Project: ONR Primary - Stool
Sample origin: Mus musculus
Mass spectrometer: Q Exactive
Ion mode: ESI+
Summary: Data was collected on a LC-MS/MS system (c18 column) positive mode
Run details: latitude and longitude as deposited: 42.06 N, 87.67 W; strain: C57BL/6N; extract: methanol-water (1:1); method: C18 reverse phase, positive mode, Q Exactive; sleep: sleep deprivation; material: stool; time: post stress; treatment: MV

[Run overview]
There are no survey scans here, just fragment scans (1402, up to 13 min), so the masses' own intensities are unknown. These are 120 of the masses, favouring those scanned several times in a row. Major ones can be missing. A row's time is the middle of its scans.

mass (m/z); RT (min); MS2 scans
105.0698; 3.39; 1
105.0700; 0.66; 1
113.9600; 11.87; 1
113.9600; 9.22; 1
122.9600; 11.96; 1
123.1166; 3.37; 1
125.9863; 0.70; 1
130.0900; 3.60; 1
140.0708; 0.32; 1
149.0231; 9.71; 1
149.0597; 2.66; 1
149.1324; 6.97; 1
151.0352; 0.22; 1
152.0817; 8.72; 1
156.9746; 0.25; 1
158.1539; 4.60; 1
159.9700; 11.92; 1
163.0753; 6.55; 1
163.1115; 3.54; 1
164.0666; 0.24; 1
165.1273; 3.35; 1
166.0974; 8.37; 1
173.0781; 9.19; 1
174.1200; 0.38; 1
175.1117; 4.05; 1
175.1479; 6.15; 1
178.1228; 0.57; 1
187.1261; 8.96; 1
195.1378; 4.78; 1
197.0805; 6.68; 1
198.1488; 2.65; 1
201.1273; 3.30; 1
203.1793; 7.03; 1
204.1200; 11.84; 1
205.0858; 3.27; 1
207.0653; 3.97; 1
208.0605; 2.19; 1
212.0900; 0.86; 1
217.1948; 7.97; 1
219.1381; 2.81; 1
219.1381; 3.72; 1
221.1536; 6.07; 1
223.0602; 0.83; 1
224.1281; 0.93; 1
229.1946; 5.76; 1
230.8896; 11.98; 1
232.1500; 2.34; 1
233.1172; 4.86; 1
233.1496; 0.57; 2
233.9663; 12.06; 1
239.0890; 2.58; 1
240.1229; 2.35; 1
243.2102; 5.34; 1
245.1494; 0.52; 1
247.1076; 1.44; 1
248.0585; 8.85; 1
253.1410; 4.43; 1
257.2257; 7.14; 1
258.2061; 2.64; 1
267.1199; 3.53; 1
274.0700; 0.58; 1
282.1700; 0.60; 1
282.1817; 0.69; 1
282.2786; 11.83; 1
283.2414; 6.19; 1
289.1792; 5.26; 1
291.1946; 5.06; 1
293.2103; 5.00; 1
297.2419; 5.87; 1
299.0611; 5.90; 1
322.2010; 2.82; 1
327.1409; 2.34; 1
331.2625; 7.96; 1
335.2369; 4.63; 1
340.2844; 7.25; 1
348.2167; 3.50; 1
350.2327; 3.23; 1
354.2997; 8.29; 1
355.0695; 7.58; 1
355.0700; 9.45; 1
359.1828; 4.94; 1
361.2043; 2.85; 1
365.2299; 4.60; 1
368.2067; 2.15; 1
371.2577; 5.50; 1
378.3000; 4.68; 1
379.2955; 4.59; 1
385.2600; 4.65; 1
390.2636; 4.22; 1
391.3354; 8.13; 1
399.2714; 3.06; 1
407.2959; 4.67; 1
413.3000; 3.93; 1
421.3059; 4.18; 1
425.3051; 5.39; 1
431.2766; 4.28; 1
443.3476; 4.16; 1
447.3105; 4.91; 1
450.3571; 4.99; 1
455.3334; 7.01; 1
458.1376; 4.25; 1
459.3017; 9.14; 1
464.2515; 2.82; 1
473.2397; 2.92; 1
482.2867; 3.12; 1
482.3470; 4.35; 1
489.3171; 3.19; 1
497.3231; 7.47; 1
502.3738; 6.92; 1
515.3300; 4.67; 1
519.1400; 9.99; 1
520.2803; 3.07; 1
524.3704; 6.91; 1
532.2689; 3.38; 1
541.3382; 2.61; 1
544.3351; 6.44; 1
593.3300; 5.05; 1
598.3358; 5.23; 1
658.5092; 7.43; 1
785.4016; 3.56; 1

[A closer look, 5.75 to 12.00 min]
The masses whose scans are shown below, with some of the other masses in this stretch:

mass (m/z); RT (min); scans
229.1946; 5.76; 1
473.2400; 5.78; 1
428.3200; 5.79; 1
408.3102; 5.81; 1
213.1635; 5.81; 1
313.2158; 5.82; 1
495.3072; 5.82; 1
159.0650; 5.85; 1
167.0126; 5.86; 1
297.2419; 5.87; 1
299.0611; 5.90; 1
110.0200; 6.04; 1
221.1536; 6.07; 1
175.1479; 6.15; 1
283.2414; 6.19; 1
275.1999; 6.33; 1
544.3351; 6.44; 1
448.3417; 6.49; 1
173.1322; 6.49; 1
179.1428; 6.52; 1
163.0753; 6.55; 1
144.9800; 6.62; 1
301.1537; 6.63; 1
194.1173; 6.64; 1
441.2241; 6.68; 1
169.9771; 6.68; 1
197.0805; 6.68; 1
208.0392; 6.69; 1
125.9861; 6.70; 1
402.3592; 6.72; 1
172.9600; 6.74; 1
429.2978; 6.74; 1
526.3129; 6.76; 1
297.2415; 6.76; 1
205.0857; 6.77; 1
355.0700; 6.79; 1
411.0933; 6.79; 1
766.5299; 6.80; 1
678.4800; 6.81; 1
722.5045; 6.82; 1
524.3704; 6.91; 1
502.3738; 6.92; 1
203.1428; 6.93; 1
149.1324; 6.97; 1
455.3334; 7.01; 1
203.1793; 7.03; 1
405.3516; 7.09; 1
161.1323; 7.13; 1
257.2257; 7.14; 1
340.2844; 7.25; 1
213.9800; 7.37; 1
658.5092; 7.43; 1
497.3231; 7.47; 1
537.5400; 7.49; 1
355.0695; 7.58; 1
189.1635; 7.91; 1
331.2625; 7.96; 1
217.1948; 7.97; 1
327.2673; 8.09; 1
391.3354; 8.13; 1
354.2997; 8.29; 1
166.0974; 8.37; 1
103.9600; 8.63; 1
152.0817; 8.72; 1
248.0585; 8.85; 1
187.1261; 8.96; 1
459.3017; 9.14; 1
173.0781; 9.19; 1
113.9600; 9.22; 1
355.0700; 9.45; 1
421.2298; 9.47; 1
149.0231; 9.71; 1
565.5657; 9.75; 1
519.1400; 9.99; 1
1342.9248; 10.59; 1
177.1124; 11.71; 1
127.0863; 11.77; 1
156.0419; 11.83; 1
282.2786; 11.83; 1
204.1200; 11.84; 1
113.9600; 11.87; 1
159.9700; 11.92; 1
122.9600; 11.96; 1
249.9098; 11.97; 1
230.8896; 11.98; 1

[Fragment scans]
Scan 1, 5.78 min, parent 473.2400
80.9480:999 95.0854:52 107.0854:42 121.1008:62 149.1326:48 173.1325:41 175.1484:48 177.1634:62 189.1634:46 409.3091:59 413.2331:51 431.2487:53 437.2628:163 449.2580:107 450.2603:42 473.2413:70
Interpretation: Neutral losses: HCl to 437.2628. By mass alone: 121.1008 C9H13+, 95.0854 C7H11+. No formula scored well. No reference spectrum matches.

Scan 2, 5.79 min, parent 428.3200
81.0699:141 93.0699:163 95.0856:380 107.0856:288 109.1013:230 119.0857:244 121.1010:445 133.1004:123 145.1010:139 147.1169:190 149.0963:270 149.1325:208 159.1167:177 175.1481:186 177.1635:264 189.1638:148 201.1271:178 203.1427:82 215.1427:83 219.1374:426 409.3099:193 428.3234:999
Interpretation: Candidate ion formulas, none certain: C24H46NO3S+ 0.75. The first would be C24H45NO3S as [M+H]+. Assuming C24H46NO3S+: assigned ions: 219.1374 C14H19O2+, 215.1427 C15H19O+, 203.1427 C14H19O+, 201.1271 C14H17O+, 189.1638 C14H21+, 177.1635 C13H21+, 175.1481 C13H19+, 159.1167 C12H15+, 149.1325 C11H17+, 149.0963 C10H13O+, 147.1169 C11H15+, 145.1010 C11H13+, 133.1004 C10H13+, 121.1010 C9H13+, 119.0857 C9H11+, 109.1013 C8H13+, 107.0856 C8H11+, 95.0856 C7H11+, 93.0699 C7H9+, 81.0699 C6H9+. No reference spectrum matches.

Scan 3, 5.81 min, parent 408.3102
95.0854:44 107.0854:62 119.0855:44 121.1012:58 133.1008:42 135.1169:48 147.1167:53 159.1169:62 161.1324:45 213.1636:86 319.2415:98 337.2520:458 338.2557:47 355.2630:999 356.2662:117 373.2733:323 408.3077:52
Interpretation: Tentatively 7alpha-hydroxy-3-oxo-5beta-cholan-24-oate, CC(CCC(=O)O)C1CCC2C3C(O)CC4CC(=O)CCC4(C)C3CCC12C or a related isomer (C24H38O4, [M+NH4]+). Confidence 0.68.
Peak formulas, by exact mass: 95.0854: C7H11+ | 107.0854: C8H11+ | 119.0855: C9H11+ | 121.1012: C9H13+ | 133.1008: C10H13+ | 135.1169: C10H15+ | 147.1167: C11H15+ | 159.1169: C12H15+ | 161.1324: C12H17+ | 213.1636: C16H21+ | 319.2415: C24H31+ | 337.2520: C24H33O+ | 355.2630: C24H35O2+ loss of 2 H2O + NH3 | 373.2733: C24H37O3+ loss of H2O + NH3 | 408.3077: C24H42NO4+ (precursor)

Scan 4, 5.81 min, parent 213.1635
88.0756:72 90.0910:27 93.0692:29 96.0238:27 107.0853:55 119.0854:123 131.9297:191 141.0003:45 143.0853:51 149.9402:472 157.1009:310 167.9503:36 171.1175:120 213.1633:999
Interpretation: Composition C16H21+; not identified further. Possibly formed in the source.

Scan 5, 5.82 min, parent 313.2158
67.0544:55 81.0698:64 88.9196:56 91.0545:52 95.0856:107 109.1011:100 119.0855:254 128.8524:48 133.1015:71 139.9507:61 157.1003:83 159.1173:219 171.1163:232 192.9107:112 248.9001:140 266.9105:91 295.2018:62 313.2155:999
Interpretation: Composition C21H29O2+; not identified further. A better scan would help confirm this. Confidence 0.96.
Peak formulas, by exact mass: 67.0544: C5H7+ | 81.0698: C6H9+ | 91.0545: C7H7+ | 95.0856: C7H11+ | 109.1011: C8H13+ | 119.0855: C9H11+ | 133.1015: C10H13+ | 157.1003: C12H13+ | 159.1173: C12H15+ | 171.1163: C13H15+ | 313.2155: C21H29O2+ (precursor)

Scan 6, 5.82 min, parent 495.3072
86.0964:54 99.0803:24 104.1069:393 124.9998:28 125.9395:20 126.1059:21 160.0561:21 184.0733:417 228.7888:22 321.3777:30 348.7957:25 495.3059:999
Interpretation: By mass alone: 104.1069 C5H14NO+, 99.0803 C6H11O+, 86.0964 C5H12N+. No formula scored well. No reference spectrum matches.

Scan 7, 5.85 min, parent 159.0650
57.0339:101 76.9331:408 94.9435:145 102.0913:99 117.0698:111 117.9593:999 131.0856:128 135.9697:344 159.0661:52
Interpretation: Reads as inorganic or metal-containing ion. A better scan would help confirm this. Confidence 0.78.

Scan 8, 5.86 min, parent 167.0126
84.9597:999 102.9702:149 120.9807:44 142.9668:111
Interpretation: Reads as inorganic or metal-containing ion. Confidence 0.80.

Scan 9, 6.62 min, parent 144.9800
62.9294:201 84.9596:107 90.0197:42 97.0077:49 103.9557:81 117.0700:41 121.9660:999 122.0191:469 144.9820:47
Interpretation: Reads as inorganic or metal-containing ion. Confidence 0.80.

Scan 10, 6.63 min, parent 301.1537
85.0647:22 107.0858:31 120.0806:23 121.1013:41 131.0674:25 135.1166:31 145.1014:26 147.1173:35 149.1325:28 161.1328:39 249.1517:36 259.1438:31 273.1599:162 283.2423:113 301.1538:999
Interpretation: Best ion formula, uncertain: C17H21N2O3+. A better scan would help confirm this. Confidence 0.73.
Peak formulas, by exact mass: 85.0647: C5H9O+ | 107.0858: C8H11+ | 120.0806: C8H10N+ | 121.1013: C9H13+ | 135.1166: C10H15+ | 145.1014: C11H13+ | 147.1173: C11H15+ | 149.1325: C11H17+ | 161.1328: C12H17+ | 259.1438: C15H19N2O2+ loss of C2H2O | 273.1599: C16H21N2O2+ loss of CO | 301.1538: C17H21N2O3+ (precursor)

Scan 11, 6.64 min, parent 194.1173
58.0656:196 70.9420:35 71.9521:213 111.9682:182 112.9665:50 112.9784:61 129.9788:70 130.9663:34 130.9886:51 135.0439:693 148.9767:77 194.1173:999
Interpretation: Likely formula C11H16NO2 ([M]+, ion C11H16NO2+). Confidence 0.81.
Ranked candidates for C11H16NO2 [M]+: (4-carboxyphenyl)methyl-trimethylazanium, C[N+](C)(C)Cc1ccc(C(=O)O)cc1, p=48% | (3-carboxyphenyl)methyl-trimethylazanium, C[N+](C)(C)Cc1cccc(C(=O)O)c1, p=3% | other, p=49%
Peak formulas, by exact mass: 58.0656: C3H8N+ | 135.0439: C8H7O2+ loss of C3H9N | 194.1173: C11H16NO2+ (precursor)

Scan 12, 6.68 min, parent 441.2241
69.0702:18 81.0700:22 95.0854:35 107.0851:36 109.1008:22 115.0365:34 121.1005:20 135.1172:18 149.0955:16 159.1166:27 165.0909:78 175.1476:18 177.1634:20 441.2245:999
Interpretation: Best ion formula, uncertain: C24H34NaO6+. Confidence 0.53.
Peak formulas, by exact mass: 69.0702: C5H9+ | 81.0700: C6H9+ | 95.0854: C7H11+ | 107.0851: C8H11+ | 109.1008: C8H13+ | 115.0365: C3H8NaO3+ | 121.1005: C9H13+ | 135.1172: C10H15+ | 149.0955: C10H13O+ | 159.1166: C12H15+ | 165.0909: C10H13O2+ | 175.1476: C13H19+ | 177.1634: C13H21+ | 441.2245: C24H34NaO6+ (precursor)

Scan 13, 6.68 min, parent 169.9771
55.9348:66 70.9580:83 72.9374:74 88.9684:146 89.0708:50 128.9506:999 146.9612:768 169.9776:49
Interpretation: Reads as inorganic or metal-containing ion. Confidence 0.80.

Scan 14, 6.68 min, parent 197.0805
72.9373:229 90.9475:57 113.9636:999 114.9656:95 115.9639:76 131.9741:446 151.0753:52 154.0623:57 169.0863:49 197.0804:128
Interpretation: Likely formula C10H12O4 ([M+H]+, ion C10H13O4+). Much of the strong signal is not assigned to this ion.

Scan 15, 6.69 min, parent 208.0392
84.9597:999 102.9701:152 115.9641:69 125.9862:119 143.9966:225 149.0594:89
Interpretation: Reads as calcium adduct ion (CaC7H10N3O2+). Confidence 0.80.

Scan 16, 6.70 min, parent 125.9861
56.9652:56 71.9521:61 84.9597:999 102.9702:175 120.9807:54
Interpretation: Reads as calcium adduct ion (CaC3H4NO2+). Confidence 0.65.

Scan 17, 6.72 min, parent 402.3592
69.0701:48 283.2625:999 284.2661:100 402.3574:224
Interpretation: Tentatively 2-hexadecanoyloxyethyl-bis(2-hydroxyethyl)-methylazanium, CCCCCCCCCCCCCCCC(=O)OCC[N+](C)(CCO)CCO or a related isomer (C23H48NO4, [M]+). Confidence 0.70.
Peak formulas, by exact mass: 69.0701: C5H9+ | 283.2625: C18H35O2+ | 402.3574: C23H48NO4+ (precursor)

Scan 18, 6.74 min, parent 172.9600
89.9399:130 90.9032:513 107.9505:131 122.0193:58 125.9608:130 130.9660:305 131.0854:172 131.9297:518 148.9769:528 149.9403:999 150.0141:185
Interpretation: Reads as inorganic or metal-containing ion. Confidence 0.80.

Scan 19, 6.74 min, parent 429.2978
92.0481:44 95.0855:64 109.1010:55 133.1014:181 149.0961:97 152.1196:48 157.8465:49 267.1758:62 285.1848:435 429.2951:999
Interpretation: By mass alone: 149.0961 C10H13O+, 133.1014 C10H13+, 109.1010 C8H13+, 95.0855 C7H11+. Candidate ion formulas, none certain: C27H41O4+ 0.18. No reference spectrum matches.

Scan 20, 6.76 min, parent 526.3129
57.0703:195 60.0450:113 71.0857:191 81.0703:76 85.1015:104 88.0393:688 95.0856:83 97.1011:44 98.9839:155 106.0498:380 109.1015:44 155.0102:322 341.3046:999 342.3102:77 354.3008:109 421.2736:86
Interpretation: Tentatively the lipid LPS 18:0 (C24H48NO9P, [M+H]+). Confidence 0.70.
Peak formulas, by exact mass: 57.0703: C4H9+ | 60.0450: C2H6NO+ | 71.0857: C5H11+ | 81.0703: C6H9+ | 85.1015: C6H13+ | 88.0393: C3H6NO2+ | 95.0856: C7H11+ | 97.1011: C7H13+ | 98.9839: H4O4P+ | 106.0498: C3H8NO3+ | 109.1015: C8H13+ | 155.0102: C3H8O5P+ | 341.3046: C21H41O3+ | 354.3008: C21H40NO3+

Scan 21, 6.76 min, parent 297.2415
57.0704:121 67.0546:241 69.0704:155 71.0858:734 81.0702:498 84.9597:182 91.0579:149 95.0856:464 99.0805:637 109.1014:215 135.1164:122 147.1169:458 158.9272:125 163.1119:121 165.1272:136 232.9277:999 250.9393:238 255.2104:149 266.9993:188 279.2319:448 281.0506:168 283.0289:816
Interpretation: Composition C18H33O3+; not identified further. Confidence 1.00.
Peak formulas, by exact mass: 57.0704: C4H9+ | 67.0546: C5H7+ | 69.0704: C5H9+ | 71.0858: C5H11+ | 81.0702: C6H9+ | 95.0856: C7H11+ | 99.0805: C6H11O+ | 109.1014: C8H13+ | 135.1164: C10H15+ | 147.1169: C11H15+ | 163.1119: C11H15O+ | 165.1272: C11H17O+ | 279.2319: C18H31O2+ loss of H2O

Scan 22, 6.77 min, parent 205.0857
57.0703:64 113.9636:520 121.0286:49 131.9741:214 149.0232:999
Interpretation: [M+H-H2O]+ of C12H14O4, probably Monobutyl phthalate, CCCCOC(=O)c1ccccc1C(=O)O. Confidence 0.74.
Ranked candidates for C12H14O4 [M+H-H2O]+: Monobutyl phthalate, CCCCOC(=O)c1ccccc1C(=O)O, p=74% | other, p=26%
Peak formulas, by exact mass: 57.0703: C4H9+ | 121.0286: C7H5O2+ loss of C5H8O | 149.0232: C8H5O3+ loss of C4H8

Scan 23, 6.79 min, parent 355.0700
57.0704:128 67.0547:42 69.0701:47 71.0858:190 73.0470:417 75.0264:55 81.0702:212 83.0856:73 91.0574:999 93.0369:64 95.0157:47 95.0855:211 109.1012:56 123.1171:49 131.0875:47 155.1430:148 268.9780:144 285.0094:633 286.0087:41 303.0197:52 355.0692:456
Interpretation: Reads as siloxane background ion. Confidence 0.95.

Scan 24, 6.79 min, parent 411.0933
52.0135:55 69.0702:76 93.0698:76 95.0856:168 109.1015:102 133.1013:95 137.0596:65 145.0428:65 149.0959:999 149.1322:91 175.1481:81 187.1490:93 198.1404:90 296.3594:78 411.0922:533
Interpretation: By mass alone: 149.1322 C11H17+, 149.0959 C10H13O+, 133.1013 C10H13+, 109.1015 C8H13+, 95.0856 C7H11+, 93.0698 C7H9+, 69.0702 C5H9+. Candidate ion formulas, none certain: C18H19O11+ 0.36. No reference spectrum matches.

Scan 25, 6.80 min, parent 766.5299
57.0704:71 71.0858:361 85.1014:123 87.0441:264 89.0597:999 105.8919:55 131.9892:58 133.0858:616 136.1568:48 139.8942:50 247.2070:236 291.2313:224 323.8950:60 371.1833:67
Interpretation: Tentatively CCCCCCCCCc1ccc(OCCOCCOCCOCCOCCOCCOCCOCCOCCOCCOCCOCCO)cc1 or a related isomer (C39H72O13, [M+NH4]+). Confidence 0.53.
Ranked candidates for C39H72O13 [M+NH4]+: CCCCCCCCCc1ccc(OCCOCCOCCOCCOCCOCCOCCOCCOCCOCCOCCOCCO)cc1, p=34% | CCCCCCC(C)(C)c1ccc(OCCOCCOCCOCCOCCOCCOCCOCCOCCOCCOCCOCCO)cc1, p=10% | CCC(C)CCC(CC)c1ccc(OCCOCCOCCOCCOCCOCCOCCOCCOCCOCCOCCOCCO)cc1, p=6% | CCCCC(CCCC)c1ccc(OCCOCCOCCOCCOCCOCCOCCOCCOCCOCCOCCOCCO)cc1, p=3% | other, p=47%
Peak formulas, by exact mass: 57.0704: C4H9+ | 71.0858: C5H11+ | 85.1014: C6H13+ | 87.0441: C4H7O2+ | 89.0597: C4H9O2+ | 133.0858: C6H13O3+ | 291.2313: C19H31O2+

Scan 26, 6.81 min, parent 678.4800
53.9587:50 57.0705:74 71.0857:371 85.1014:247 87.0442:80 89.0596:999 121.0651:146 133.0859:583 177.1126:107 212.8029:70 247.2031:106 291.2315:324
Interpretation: Likely formula C35H64O11 ([M+NH4]+, ion C35H68NO11+). Confidence 0.98.
Ranked candidates for C35H64O11 [M+NH4]+: CCCCCCCCCc1ccc(OCCOCCOCCOCCOCCOCCOCCOCCOCCOCCO)cc1, p=29% | CCCCCCC(C)(C)c1ccc(OCCOCCOCCOCCOCCOCCOCCOCCOCCOCCO)cc1, p=14% | CC(C)C(C)CC(C)(C)c1ccc(OCCOCCOCCOCCOCCOCCOCCOCCOCCOCCO)cc1, p=6% | CC(C)CCCCCCc1ccc(OCCOCCOCCOCCOCCOCCOCCOCCOCCOCCO)cc1, p=3% | other, p=48%
Peak formulas, by exact mass: 57.0705: C4H9+ | 71.0857: C5H11+ | 85.1014: C6H13+ | 87.0442: C4H7O2+ | 89.0596: C4H9O2+ | 121.0651: C8H9O+ | 133.0859: C6H13O3+ | 177.1126: C8H17O4+ | 291.2315: C19H31O2+

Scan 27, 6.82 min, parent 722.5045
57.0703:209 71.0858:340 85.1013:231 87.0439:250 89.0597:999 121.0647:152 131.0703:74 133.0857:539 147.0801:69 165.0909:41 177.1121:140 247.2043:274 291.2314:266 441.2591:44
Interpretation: Tentatively CCCCCCCCCc1ccc(OCCOCCOCCOCCOCCOCCOCCOCCOCCOCCOCCO)cc1 or a related isomer (C37H68O12, [M+NH4]+). Confidence 0.53. Likely class: Phenol ethers.
Ranked candidates for C37H68O12 [M+NH4]+: CCCCCCCCCc1ccc(OCCOCCOCCOCCOCCOCCOCCOCCOCCOCCOCCO)cc1, p=37% | CCCCCCC(C)(C)c1ccc(OCCOCCOCCOCCOCCOCCOCCOCCOCCOCCOCCO)cc1, p=11% | CCC(C)CCC(CC)c1ccc(OCCOCCOCCOCCOCCOCCOCCOCCOCCOCCOCCO)cc1, p=6% | other, p=46%
Peak formulas, by exact mass: 57.0703: C4H9+ | 71.0858: C5H11+ | 85.1013: C6H13+ | 87.0439: C4H7O2+ | 89.0597: C4H9O2+ | 121.0647: C8H9O+ | 131.0703: C6H11O3+ | 133.0857: C6H13O3+ | 147.0801: C10H11O+ | 165.0909: C10H13O2+ | 177.1121: C8H17O4+ | 291.2314: C19H31O2+

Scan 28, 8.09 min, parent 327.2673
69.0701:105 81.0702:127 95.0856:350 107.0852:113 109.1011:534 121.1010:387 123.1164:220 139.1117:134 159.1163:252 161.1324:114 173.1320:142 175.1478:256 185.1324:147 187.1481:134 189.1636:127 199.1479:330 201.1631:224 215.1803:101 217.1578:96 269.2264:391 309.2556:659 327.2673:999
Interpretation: Composition C23H35O+; not identified further. Confidence 0.99.
Peak formulas, by exact mass: 69.0701: C5H9+ | 81.0702: C6H9+ | 95.0856: C7H11+ | 107.0852: C8H11+ | 109.1011: C8H13+ | 121.1010: C9H13+ | 123.1164: C9H15+ | 139.1117: C9H15O+ | 159.1163: C12H15+ | 161.1324: C12H17+ | 173.1320: C13H17+ | 175.1478: C13H19+ | 185.1324: C14H17+ | 187.1481: C14H19+ | 189.1636: C14H21+ | 199.1479: C15H19+ | 201.1631: C15H21+ | 217.1578: C15H21O+ | 269.2264: C20H29+ loss of C3H6O | 327.2673: C23H35O+ (precursor)

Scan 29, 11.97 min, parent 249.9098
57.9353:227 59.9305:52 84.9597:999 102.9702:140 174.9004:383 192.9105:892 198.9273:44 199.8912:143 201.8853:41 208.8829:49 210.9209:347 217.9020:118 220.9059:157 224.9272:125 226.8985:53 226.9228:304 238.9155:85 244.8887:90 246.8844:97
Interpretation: Reads as inorganic or metal-containing ion. Confidence 0.80.

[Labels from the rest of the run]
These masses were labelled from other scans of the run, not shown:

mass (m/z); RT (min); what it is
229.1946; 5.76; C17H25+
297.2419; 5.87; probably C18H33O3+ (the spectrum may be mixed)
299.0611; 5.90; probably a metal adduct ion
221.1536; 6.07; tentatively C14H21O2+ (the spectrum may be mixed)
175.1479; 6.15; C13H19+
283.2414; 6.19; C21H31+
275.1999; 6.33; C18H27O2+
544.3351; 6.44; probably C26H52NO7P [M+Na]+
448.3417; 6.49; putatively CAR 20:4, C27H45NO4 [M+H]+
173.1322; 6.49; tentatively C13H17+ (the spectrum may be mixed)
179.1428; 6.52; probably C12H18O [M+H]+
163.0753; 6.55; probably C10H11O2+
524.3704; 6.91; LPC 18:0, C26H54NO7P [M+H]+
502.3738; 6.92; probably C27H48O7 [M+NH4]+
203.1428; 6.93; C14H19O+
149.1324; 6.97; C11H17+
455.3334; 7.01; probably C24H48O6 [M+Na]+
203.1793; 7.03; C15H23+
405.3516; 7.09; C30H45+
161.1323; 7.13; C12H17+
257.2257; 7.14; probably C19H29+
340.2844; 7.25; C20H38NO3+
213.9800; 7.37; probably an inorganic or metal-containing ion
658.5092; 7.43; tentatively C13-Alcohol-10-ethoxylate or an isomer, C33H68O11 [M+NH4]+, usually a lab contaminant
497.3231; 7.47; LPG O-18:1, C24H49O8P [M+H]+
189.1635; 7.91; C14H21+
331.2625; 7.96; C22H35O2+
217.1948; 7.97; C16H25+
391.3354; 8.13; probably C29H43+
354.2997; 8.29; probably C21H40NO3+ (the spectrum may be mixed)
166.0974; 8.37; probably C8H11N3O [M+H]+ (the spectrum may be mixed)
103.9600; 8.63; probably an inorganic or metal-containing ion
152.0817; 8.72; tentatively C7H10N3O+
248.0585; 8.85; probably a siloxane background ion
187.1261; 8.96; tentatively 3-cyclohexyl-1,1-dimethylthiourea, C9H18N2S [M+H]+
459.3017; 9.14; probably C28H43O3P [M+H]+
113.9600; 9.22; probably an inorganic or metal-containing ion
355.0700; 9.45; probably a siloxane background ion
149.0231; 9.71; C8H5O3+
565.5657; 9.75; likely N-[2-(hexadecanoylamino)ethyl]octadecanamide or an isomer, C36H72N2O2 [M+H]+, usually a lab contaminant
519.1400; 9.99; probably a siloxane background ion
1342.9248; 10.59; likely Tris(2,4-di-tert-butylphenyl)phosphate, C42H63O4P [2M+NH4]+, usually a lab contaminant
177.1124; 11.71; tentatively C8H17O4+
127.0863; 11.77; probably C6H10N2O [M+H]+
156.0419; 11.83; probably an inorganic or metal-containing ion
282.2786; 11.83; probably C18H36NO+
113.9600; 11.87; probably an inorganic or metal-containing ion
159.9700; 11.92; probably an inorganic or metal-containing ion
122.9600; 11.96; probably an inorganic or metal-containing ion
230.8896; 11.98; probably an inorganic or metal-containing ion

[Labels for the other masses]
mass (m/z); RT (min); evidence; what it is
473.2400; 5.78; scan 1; unassigned
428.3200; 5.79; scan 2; unassigned
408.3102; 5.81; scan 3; tentatively 7alpha-hydroxy-3-oxo-5beta-cholan-24-oate or an isomer, C24H38O4 [M+NH4]+
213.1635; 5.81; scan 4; probably C16H21+
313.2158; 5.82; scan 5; probably C21H29O2+
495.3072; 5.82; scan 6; unassigned
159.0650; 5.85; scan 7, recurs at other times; probably an inorganic or metal-containing ion (perhaps background, or a peak's tail)
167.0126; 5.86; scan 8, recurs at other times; probably an inorganic or metal-containing ion (perhaps background, or a peak's tail)
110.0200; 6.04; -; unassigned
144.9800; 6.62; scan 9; probably an inorganic or metal-containing ion
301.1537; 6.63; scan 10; tentatively C17H21N2O3+
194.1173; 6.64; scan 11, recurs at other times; probably C11H16NO2 [M]+ (perhaps background, or a peak's tail)
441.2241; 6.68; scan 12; tentatively C24H34NaO6+
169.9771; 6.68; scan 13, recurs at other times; probably an inorganic or metal-containing ion (perhaps background, or a peak's tail)
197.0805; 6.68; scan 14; probably C10H12O4 [M+H]+ (the spectrum may be mixed)
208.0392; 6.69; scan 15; probably a calcium adduct ion
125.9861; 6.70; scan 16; probably a calcium adduct ion
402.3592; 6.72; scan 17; tentatively 2-hexadecanoyloxyethyl-bis(2-hydroxyethyl)-methylazanium or an isomer, C23H48NO4 [M]+, usually a lab contaminant
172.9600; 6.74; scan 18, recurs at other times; probably an inorganic or metal-containing ion (perhaps background, or a peak's tail)
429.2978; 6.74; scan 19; unassigned
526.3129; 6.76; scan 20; tentatively LPS 18:0, C24H48NO9P [M+H]+
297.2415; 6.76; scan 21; C18H33O3+
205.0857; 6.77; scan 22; likely Monobutyl phthalate, C12H14O4 [M+H-H2O]+, usually a lab contaminant
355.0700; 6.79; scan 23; probably a siloxane background ion
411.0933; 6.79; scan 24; unassigned
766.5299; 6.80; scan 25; tentatively CCCCCCCCCc1ccc(OCCOCCOCCOCCOCCOCCOCCOCCOCCOCCOCCOCCO)cc1 or an isomer, C39H72O13 [M+NH4]+, usually a lab contaminant
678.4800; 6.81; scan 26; probably C35H64O11 [M+NH4]+
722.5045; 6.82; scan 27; tentatively CCCCCCCCCc1ccc(OCCOCCOCCOCCOCCOCCOCCOCCOCCOCCOCCO)cc1 or an isomer, C37H68O12 [M+NH4]+, usually a lab contaminant
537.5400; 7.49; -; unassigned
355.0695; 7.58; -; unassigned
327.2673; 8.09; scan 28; C23H35O+
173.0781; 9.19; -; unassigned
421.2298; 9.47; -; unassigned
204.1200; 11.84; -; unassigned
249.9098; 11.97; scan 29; probably an inorganic or metal-containing ion